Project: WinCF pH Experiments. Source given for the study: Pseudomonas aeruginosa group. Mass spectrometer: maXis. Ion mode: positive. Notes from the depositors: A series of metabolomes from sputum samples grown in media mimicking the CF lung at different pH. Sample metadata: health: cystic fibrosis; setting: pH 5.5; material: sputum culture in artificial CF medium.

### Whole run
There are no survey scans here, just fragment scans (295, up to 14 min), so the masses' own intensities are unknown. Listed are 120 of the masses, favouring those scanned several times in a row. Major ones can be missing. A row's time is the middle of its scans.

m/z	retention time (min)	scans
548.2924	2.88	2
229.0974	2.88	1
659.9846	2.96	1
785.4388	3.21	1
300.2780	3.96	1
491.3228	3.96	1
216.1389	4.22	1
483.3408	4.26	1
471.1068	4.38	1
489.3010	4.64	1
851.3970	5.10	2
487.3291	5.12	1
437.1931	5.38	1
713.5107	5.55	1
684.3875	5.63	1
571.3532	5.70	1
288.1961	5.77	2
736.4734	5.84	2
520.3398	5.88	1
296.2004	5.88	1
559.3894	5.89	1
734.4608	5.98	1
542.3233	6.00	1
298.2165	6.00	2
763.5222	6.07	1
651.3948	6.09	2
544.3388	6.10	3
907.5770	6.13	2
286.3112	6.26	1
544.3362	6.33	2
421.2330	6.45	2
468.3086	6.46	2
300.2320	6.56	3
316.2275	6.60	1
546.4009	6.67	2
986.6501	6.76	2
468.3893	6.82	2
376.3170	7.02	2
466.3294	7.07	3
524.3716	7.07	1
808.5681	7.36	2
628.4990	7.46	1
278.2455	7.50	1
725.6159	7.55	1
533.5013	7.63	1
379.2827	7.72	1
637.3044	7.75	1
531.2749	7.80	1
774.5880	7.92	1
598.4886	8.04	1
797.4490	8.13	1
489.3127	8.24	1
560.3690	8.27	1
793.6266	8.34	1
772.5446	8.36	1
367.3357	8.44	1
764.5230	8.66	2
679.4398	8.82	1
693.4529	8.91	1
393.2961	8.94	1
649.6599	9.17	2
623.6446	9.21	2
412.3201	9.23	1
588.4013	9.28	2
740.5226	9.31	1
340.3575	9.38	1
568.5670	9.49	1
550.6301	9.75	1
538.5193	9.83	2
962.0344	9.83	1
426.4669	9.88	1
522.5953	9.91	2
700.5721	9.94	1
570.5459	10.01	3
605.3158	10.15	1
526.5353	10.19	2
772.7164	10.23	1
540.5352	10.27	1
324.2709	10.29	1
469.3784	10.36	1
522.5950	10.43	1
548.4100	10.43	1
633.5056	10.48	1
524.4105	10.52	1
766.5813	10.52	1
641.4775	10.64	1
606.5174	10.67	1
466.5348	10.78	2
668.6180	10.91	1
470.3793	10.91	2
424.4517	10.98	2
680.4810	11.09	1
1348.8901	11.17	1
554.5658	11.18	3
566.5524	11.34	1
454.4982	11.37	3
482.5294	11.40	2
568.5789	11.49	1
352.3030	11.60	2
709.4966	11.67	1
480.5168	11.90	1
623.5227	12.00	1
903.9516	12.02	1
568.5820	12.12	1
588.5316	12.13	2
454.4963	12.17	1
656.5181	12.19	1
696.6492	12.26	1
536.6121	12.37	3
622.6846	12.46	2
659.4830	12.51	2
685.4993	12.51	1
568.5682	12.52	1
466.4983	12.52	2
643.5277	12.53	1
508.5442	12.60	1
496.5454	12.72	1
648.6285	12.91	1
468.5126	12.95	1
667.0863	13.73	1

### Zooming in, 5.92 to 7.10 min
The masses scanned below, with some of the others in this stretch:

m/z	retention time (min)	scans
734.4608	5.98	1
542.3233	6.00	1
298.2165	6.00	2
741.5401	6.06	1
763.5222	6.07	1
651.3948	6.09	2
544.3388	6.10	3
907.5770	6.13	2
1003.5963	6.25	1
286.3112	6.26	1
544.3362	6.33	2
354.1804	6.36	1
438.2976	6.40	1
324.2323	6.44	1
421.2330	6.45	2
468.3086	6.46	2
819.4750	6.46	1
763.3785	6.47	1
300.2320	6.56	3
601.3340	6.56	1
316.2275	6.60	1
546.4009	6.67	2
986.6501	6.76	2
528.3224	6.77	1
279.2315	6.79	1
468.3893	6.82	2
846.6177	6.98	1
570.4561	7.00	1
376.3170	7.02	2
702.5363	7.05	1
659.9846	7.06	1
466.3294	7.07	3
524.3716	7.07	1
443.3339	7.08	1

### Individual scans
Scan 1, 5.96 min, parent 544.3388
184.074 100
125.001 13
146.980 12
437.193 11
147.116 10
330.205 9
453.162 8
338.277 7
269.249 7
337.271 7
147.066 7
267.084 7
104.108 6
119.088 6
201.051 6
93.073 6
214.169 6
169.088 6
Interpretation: A weak lead: LPC 20:4, C28H50NO7P, [M+H]+.
Peak formulas, by exact mass:
- 104.108: C5H14NO+
- 147.066: C6H11O4+
- 147.116: C11H15+
- 184.074: C5H15NO4P+
- 269.249: C17H33O2+
- 330.205: C13H33NO6P+
- 337.271: C21H37O3+

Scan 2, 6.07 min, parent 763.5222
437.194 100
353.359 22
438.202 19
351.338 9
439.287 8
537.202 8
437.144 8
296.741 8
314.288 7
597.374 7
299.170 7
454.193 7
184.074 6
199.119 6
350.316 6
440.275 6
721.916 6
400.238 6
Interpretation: A weak lead: PS 33:2, C39H72NO10P, [M+NH4]+.
Peak formulas, by exact mass:
- 351.338: C22H43N2O+
- 437.194: C19H34O9P+
- 440.275: C20H43NO7P+
- 597.374: C29H58O10P+

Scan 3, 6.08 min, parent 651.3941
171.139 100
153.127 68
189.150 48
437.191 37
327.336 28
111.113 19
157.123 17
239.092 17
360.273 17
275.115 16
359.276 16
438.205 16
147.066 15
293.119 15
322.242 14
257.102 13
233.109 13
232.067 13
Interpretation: Ion formula C32H59O13+; adduct and structure open. This scan alone may not settle the call.

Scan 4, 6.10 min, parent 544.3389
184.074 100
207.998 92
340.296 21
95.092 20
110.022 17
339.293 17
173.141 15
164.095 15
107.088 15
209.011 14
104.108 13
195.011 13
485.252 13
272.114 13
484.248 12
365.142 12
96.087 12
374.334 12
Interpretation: Ion formula probably C28H51NO7P+.

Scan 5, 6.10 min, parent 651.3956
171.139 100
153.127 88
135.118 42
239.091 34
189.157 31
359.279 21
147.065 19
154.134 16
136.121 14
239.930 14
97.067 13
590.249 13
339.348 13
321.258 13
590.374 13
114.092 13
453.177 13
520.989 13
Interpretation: Ion C32H59O13+, likely [M+H]+ of C32H58O13; structure open.

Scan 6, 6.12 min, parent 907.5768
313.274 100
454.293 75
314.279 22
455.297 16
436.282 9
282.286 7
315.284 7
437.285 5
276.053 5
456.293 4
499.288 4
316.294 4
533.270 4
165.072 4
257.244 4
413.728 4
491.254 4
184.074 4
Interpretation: Ion formula C42H89N2O14P2+; adduct and structure open. Likely class: Glycerophospholipids.
Peak formulas, by exact mass:
- 313.274: C19H37O3+
- 499.288: C21H43N2O11+

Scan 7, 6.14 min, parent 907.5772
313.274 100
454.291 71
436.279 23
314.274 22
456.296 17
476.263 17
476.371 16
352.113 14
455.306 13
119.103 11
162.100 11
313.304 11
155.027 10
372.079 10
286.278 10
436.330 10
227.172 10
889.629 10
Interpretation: Ion formula probably C42H89N2O14P2+.
Peak formulas, by exact mass:
- 313.274: C19H37O3+
- 436.279: C21H43NO6P+
- 454.291: C21H45NO7P+
- 476.371: C29H50NO4+

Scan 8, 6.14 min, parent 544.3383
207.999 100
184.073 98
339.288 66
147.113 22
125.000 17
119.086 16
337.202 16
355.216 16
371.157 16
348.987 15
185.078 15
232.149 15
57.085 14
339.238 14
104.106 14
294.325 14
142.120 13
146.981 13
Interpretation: Ion formula probably C28H51NO7P+.

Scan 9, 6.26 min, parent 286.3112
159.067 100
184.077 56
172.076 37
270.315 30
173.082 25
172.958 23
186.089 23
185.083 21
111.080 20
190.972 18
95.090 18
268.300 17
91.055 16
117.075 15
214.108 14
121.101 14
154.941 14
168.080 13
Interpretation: Mass differences fit H2O to 268.300.

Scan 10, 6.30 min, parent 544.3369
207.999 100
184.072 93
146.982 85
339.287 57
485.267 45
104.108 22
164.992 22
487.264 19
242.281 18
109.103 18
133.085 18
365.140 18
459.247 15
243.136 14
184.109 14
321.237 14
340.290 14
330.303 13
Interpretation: Ion formula probably C26H52NNaO7P+. Likely class: Glycerophospholipids.
Peak formulas, by exact mass:
- 104.108: C5H14NO+
- 146.982: C2H5NaO4P+
- 164.992: C2H7NaO5P+
- 459.247: C21H41NaO7P+ loss of C5H11N

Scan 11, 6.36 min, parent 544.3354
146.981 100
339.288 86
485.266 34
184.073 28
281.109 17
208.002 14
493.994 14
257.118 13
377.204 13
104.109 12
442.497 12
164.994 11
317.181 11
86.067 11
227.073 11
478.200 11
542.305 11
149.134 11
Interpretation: Ion formula probably C26H52NNaO7P+. Likely class: Glycerophospholipids.
Peak formulas, by exact mass:
- 146.981: C2H5NaO4P+
- 257.118: C16H17O3+
- 377.204: C16H35NaO6P+
- 485.266: C23H43NaO7P+ loss of C3H9N

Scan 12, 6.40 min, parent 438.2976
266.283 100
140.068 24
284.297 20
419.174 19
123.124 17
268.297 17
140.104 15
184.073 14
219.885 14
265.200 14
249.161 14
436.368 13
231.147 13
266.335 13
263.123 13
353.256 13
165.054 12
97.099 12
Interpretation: Ion formula probably C21H45NO6P+.

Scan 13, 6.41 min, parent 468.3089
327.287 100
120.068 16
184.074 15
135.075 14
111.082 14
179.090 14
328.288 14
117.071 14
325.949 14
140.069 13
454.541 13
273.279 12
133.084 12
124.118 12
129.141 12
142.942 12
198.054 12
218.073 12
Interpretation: Ion formula probably C22H47NO7P+.

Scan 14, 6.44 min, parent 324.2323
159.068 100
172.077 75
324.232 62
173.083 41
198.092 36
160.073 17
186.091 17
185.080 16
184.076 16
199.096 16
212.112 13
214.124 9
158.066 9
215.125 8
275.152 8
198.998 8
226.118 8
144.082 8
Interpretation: Ion formula C22H30NO+; adduct and structure open. Likely class: Quinolines and derivatives.
Peak formulas, by exact mass:
- 159.068: C10H9NO+•
- 172.077: C11H10NO+
- 173.083: C11H11NO+•
- 184.076: C12H10NO+
- 186.091: C12H12NO+
- 198.092: C13H12NO+
- 324.232: C22H30NO+ (precursor)

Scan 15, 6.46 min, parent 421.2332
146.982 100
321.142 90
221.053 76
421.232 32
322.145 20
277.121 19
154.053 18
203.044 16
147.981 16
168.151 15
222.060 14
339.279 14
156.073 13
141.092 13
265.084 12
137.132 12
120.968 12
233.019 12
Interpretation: [M+Na]+ of C18H39O7P; best candidate, uncertain: Tri(butoxyethyl)phosphate, CCCCOCCOP(=O)(OCCOCCCC)OCCOCCCC. Likely class: Organic phosphoric acids and derivatives.
Peak formulas, by exact mass:
- 120.968: C2H2O4P+
- 137.132: C10H17+
- 146.982: C2H5NaO4P+
- 203.044: C6H13NaO4P+
- 221.053: C6H15NaO5P+
- 321.142: C12H27NaO6P+
- 421.232: C18H39NaO7P+ (precursor)
Candidates for C18H39O7P [M+Na]+, with the chance of each:
- Tri(butoxyethyl)phosphate, CCCCOCCOP(=O)(OCCOCCCC)OCCOCCCC: 0.68
- tris[2-(2-methylpropoxy)ethyl] phosphate, CC(C)COCCOP(=O)(OCCOCC(C)C)OCCOCC(C)C: 0.12
- none of these: 0.20

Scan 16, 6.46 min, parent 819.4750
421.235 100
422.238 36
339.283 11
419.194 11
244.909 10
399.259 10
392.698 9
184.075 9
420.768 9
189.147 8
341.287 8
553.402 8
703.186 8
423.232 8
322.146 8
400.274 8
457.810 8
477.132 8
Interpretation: Appears at about the same time as scan 15, and the two masses fit one molecule, C18H39O7P, as [M+Na]+ there and [2M+Na]+ here. [2M+Na]+ of C18H39O7P; best candidate, uncertain: Tri(butoxyethyl)phosphate, CCCCOCCOP(=O)(OCCOCCCC)OCCOCCCC. Likely class: Organic phosphoric acids and derivatives. Another ion of the same compound would help confirm this.

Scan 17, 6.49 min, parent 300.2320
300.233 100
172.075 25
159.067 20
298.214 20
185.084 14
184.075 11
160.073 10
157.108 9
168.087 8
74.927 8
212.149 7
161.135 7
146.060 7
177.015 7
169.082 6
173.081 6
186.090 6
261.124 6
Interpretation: Ranked ion formulas (unconfirmed): C20H30NO+, score 0.48.

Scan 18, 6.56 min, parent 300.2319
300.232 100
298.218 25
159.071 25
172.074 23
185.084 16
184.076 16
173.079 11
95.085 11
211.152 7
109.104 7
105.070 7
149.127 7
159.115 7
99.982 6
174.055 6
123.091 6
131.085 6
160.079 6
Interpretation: By mass alone: 131.085 C10H11+, 105.070 C8H9+, 95.085 C7H11+.

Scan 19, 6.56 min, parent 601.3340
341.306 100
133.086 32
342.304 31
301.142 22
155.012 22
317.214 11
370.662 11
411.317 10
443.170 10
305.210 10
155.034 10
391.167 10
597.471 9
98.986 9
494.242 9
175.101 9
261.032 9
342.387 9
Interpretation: A weak lead: LPI 18:0, C27H53O12P, [M+H]+.
Peak formulas, by exact mass:
- 133.086: C6H13O3+
- 155.034: C7H7O4+
- 305.210: C19H29O3+
- 341.306: C21H41O3+

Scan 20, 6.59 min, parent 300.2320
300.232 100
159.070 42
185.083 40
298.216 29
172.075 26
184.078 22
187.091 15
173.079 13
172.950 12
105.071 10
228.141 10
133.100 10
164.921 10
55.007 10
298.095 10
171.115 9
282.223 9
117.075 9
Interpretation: Ion formula probably C20H30NO+.

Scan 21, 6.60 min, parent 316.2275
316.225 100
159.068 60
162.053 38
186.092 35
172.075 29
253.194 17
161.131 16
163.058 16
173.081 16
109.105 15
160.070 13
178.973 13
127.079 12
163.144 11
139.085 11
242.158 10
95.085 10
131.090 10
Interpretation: Ion C20H30NO2+, likely [M+H]+ of C20H29NO2; structure open.

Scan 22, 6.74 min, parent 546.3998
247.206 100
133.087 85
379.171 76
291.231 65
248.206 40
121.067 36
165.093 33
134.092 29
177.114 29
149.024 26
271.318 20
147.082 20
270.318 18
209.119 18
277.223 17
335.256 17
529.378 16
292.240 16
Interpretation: Ion formula probably C29H56NO8+.

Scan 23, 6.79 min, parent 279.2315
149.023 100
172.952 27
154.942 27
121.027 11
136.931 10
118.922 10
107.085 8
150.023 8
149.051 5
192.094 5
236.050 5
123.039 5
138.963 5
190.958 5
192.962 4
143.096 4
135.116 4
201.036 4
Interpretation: Ion formula probably C18H31O2+. This scan alone may not settle the call. Much of the strong signal is not assigned to this ion.

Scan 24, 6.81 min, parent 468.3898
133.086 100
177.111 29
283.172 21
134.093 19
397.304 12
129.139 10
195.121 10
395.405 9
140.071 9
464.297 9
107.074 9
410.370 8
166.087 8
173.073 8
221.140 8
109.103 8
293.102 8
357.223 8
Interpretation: Ion C24H54NO7+, likely [M+NH4]+ of C24H50O7; structure open.
Peak formulas, by exact mass:
- 166.087: C9H12NO2+
Candidates for C24H50O7 [M+NH4]+, with the chance of each:
- Hexaethylene glycol monododecyl ether, CCCCCCCCCCCCOCCOCCOCCOCCOCCOCCO: 0.38
- CC(C)CC(C)CC(OCCOCCOCCOCCOCCOCCO)C(C)(C)C: 0.06
- CC(C)CC(C)CC(CC(C)C)OCCOCCOCCOCCOCCOCCO: 0.03
- none of these: 0.53

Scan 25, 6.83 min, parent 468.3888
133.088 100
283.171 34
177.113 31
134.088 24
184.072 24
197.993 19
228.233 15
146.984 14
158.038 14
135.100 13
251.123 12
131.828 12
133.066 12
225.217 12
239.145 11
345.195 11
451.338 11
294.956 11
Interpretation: Ion formula probably C24H54NO7+. Much of the strong signal is not assigned to this ion.

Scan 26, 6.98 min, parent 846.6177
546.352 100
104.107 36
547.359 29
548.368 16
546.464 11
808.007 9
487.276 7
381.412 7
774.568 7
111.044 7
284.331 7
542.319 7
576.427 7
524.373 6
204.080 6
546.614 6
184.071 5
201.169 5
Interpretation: Ion formula probably C46H89NO10P+. This scan alone may not settle the call.
Peak formulas, by exact mass:
- 104.107: C5H14NO+
- 111.044: C6H7O2+
- 204.080: C15H10N+
- 284.331: C19H42N+
- 524.373: C26H55NO7P+
- 546.464: C31H65NO4P+
- 547.359: C25H56O10P+
- 548.368: C28H55NO7P+
- 774.568: C42H81NO9P+ loss of C4H8O

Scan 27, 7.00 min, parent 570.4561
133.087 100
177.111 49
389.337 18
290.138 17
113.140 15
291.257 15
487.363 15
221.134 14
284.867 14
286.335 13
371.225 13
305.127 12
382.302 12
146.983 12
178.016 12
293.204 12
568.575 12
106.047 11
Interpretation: Ion formula probably C29H64NO9+.

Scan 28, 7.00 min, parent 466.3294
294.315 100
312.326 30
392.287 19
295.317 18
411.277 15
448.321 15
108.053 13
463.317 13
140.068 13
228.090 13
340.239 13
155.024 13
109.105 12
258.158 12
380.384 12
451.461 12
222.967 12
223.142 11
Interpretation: Ion formula C23H49NO6P+; adduct and structure open.

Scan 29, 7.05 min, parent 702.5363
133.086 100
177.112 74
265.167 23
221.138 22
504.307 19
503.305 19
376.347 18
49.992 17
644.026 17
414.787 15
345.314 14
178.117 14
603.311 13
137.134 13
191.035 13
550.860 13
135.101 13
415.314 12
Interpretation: Ion formula probably C35H76NO12+. Likely class: Organooxygen compounds.
Peak formulas, by exact mass:
- 133.086: C6H13O3+
- 135.101: C6H15O3+
- 177.112: C8H17O4+
- 191.035: C10H7O4+
- 221.138: C10H21O5+
- 265.167: C15H23NO3+•
- 345.314: C24H41O+
- 503.305: C22H47O12+

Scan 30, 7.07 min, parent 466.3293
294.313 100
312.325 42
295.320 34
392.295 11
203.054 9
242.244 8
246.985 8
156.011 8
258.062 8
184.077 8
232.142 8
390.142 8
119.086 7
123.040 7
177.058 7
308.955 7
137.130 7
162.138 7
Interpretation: A weak lead: LPE O-18:1, C23H48NO6P, [M+H]+.
Peak formulas, by exact mass:
- 119.086: C9H11+
- 294.313: C20H40N+
- 312.325: C20H42NO+
- 392.295: C20H43NO4P+ loss of C3H6O2

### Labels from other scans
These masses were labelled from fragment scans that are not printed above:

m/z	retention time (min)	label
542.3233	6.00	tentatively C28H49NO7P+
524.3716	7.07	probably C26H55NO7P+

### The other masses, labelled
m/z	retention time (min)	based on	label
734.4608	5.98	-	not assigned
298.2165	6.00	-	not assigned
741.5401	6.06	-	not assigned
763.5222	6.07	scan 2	tentatively PS 33:2, C39H72NO10P [M+NH4]+
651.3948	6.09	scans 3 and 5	probably C32H58O13 [M+H]+
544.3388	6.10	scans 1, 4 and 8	tentatively LPC 20:4, C28H50NO7P [M+H]+
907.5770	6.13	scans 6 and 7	C42H89N2O14P2+
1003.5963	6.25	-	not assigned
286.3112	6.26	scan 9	not assigned
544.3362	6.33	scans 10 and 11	tentatively C26H52NNaO7P+
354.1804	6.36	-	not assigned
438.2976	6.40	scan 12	tentatively C21H45NO6P+
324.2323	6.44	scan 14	C22H30NO+
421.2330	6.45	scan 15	tentatively Tri(butoxyethyl)phosphate, C18H39O7P [M+Na]+, usually a lab contaminant
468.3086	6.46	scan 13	tentatively C22H47NO7P+
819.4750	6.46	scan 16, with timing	probably [2M+Na]+ of the molecule that gives 421.2330 (tentatively Tri(butoxyethyl)phosphate), usually a lab contaminant
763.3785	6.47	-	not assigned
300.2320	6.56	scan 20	tentatively C20H30NO+
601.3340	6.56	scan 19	tentatively LPI 18:0, C27H53O12P [M+H]+
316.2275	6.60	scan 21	probably C20H29NO2 [M+H]+
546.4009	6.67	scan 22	tentatively C29H56NO8+
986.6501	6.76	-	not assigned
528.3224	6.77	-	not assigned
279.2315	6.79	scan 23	tentatively C18H31O2+ (the spectrum may be mixed)
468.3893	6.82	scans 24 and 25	probably C24H50O7 [M+NH4]+
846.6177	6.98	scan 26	tentatively C46H89NO10P+
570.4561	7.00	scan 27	tentatively C29H64NO9+
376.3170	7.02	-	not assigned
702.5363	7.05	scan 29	tentatively C35H76NO12+
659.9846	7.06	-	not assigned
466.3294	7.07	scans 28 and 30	tentatively LPE O-18:1, C23H48NO6P [M+H]+
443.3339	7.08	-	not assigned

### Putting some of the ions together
- At 6.45 min, 2 masses probably come from one molecule, tentatively Tri(butoxyethyl)phosphate (C18H39O7P), usually a lab contaminant: 421.2330 [M+Na]+ and 819.4750 [2M+Na]+.